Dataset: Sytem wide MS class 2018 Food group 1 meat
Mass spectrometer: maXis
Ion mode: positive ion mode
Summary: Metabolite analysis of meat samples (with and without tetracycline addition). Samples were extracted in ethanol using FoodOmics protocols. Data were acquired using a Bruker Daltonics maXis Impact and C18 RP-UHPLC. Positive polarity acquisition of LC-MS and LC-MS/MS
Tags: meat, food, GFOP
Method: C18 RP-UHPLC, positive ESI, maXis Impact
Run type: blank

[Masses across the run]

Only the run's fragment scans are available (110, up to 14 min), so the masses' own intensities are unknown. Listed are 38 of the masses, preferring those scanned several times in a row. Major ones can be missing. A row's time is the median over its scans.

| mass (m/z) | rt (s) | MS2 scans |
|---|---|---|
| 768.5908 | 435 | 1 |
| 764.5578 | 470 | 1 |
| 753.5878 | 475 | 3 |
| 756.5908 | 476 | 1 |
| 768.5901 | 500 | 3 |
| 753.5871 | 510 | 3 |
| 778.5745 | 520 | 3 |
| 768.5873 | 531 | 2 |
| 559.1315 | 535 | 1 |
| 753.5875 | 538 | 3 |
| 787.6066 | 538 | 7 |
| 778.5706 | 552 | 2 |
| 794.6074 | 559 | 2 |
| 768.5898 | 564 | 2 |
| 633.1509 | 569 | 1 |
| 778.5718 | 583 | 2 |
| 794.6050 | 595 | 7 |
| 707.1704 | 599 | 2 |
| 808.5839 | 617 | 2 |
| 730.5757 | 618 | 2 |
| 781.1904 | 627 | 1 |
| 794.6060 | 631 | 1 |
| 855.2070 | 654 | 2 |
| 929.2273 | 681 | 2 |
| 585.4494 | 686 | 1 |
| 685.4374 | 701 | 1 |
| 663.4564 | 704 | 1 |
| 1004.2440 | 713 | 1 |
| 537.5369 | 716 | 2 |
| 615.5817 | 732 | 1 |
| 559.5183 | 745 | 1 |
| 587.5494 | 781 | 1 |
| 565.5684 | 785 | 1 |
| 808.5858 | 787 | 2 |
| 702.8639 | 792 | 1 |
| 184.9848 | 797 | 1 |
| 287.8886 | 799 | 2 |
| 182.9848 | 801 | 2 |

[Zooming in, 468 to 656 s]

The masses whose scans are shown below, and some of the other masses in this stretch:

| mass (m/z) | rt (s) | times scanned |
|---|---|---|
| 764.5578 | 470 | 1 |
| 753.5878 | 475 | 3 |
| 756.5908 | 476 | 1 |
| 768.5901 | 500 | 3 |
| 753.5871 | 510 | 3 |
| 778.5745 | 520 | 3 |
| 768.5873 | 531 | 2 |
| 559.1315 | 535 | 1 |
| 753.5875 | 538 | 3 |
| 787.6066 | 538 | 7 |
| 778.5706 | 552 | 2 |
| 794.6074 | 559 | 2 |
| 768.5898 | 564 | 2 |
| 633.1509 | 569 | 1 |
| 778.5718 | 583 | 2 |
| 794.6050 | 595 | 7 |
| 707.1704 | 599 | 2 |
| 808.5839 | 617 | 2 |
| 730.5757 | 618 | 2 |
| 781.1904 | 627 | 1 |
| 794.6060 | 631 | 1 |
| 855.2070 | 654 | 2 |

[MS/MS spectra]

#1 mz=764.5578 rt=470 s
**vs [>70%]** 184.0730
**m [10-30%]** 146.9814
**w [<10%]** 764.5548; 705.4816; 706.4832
Likely the lipid PC O-36:6 (C44H78NO7P, [M+H]+).
Fragment ions: 184.0730 = C5H15NO4P+ | 705.4816 = C41H70O7P+ | 706.4832 = C40H69NO7P+ | 764.5548 = C44H79NO7P+ precursor

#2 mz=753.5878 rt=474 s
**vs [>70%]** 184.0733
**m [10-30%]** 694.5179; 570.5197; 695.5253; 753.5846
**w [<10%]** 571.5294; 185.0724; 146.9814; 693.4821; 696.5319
Tentative composition C41H83N2NaO6P+. Likely class: Sphingolipids.
Fragment ions: 146.9814 = C2H5NaO4P+ | 694.5179 = C38H74NNaO6P+ | 696.5319 = C38H76NNaO6P+ | 753.5846 = C41H83N2NaO6P+ precursor

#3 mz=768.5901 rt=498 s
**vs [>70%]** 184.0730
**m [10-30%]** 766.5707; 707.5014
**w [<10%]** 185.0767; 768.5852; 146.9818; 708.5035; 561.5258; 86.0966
Likely the lipid PC O-36:4 (C44H82NO7P, [M+H]+). This scan alone may not settle the call.
Fragment ions: 184.0730 = C5H15NO4P+ | 768.5852 = C44H83NO7P+ precursor

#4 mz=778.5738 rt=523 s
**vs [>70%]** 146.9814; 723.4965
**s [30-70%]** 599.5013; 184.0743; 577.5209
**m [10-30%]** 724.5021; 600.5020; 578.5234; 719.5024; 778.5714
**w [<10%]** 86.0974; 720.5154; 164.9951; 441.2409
Tentative composition C43H82NNaO7P+.
Fragment ions: 86.0974 = C5H12N+ | 146.9814 = C2H5NaO4P+ | 441.2409 = C23H38O6P+ | 577.5209 = C37H69O4+ | 719.5024 = C40H73NaO7P+ | 778.5714 = C43H82NNaO7P+ precursor

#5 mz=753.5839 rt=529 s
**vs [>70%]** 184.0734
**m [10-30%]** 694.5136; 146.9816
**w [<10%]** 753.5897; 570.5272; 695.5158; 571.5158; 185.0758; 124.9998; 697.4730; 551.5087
Tentative composition C41H83N2NaO6P+.
Fragment ions: 146.9816 = C2H5NaO4P+ | 571.5158 = C35H68N2NaO2+ | 694.5136 = C38H74NNaO6P+ | 753.5897 = C41H83N2NaO6P+ precursor

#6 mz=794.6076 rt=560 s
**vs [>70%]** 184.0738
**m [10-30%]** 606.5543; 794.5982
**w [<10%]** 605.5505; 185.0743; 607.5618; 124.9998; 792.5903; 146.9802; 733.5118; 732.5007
C46H85NO7P+; most likely C46H84NO7P as [M+H]+. No structure assigned. Likely class: Glycerophospholipids. This scan alone may not settle the call.
Fragment ions: 124.9998 = C2H6O4P+ | 184.0738 = C5H15NO4P+ | 605.5505 = C39H73O4+ | 794.5982 = C46H85NO7P+ precursor

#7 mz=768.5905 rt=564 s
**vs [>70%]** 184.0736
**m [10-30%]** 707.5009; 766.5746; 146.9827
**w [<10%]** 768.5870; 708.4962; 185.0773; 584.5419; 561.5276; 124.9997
Tentative composition C44H83NO7P+. Likely class: Glycerophospholipids. This ion alone may not settle the call.
Fragment ions: 184.0736 = C5H15NO4P+ | 768.5870 = C44H83NO7P+ precursor

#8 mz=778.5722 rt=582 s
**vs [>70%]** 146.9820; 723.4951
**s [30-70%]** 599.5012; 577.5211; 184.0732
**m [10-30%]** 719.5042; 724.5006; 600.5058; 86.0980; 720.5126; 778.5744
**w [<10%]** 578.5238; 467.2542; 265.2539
Tentative composition C43H82NNaO7P+.
Fragment ions: 146.9820 = C2H5NaO4P+ | 265.2539 = C18H33O+ | 467.2542 = C23H41NaO6P+ | 577.5211 = C37H69O4+ | 778.5744 = C43H82NNaO7P+ precursor

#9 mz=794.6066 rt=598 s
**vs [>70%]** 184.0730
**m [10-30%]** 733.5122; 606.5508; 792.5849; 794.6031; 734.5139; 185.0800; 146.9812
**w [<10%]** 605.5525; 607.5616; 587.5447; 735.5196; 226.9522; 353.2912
C46H85NO7P+; most likely C46H84NO7P as [M+H]+. No structure assigned. Likely class: Glycerophospholipids. This scan alone may not settle the call.
Fragment ions: 184.0730 = C5H15NO4P+ | 185.0800 = C9H13O4+ | 605.5525 = C39H73O4+ | 794.6031 = C46H85NO7P+ precursor

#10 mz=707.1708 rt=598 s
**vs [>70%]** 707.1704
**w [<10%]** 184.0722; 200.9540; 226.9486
Likely siloxane background ion. This scan alone may not settle the call.

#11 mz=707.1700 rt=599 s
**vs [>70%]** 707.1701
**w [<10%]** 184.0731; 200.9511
Likely siloxane background ion. This scan alone may not settle the call.

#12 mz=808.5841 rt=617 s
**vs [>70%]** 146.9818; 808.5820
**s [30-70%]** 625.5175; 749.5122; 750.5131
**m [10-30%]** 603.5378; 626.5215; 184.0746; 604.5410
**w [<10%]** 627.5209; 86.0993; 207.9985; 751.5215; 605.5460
C44H84NNaO8P+; most likely C44H84NO8P as [M+Na]+. No structure assigned. Likely class: Glycerophospholipids.
Fragment ions: 146.9818 = C2H5NaO4P+ | 207.9985 = C3H8NNaO6P+ | 605.5460 = C37H74NaO4+ | 749.5122 = C41H75NaO8P+ | 750.5131 = C41H76NaO8P+• | 751.5215 = C41H77NaO8P+ | 808.5820 = C44H84NNaO8P+ precursor

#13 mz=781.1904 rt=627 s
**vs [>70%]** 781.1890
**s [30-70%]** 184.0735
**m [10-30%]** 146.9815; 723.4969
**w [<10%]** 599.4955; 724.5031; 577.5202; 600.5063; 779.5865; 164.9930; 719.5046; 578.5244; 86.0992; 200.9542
Likely siloxane background ion. This scan alone may not settle the call.

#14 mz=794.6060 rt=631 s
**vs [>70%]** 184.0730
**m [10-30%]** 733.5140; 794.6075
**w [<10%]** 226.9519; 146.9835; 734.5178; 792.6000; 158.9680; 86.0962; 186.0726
Tentative composition C46H85NO7P+.
Fragment ions: 146.9835 = C4H4O4P+ | 158.9680 = CH4O7P+ | 184.0730 = C5H15NO4P+ | 794.6075 = C46H85NO7P+ precursor

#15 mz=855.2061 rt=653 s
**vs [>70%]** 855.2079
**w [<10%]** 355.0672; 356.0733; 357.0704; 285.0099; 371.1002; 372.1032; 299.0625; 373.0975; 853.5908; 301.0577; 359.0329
Likely siloxane background ion.

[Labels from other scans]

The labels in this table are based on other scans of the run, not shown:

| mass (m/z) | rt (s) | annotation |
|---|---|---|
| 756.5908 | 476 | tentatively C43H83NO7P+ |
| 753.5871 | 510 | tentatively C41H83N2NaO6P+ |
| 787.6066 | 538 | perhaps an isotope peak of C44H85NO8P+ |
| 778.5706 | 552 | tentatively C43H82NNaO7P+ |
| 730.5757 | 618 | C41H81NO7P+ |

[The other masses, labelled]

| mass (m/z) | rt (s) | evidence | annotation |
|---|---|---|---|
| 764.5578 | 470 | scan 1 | likely PC O-36:6, C44H78NO7P [M+H]+ |
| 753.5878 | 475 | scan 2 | tentatively C41H83N2NaO6P+ |
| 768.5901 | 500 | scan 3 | likely PC O-36:4, C44H82NO7P [M+H]+ |
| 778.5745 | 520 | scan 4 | tentatively C43H82NNaO7P+ |
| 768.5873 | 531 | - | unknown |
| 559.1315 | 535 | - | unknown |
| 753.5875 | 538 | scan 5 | tentatively C41H83N2NaO6P+ |
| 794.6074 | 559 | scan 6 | probably C46H84NO7P [M+H]+ |
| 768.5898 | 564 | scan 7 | tentatively C44H83NO7P+ |
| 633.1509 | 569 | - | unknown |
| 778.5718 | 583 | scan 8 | tentatively C43H82NNaO7P+ |
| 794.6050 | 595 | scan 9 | probably C46H84NO7P [M+H]+ |
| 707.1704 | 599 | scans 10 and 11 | probably a siloxane background ion |
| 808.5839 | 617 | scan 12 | probably C44H84NO8P [M+Na]+ |
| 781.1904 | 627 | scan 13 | probably a siloxane background ion |
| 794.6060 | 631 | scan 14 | tentatively C46H85NO7P+ |
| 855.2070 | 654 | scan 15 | probably a siloxane background ion |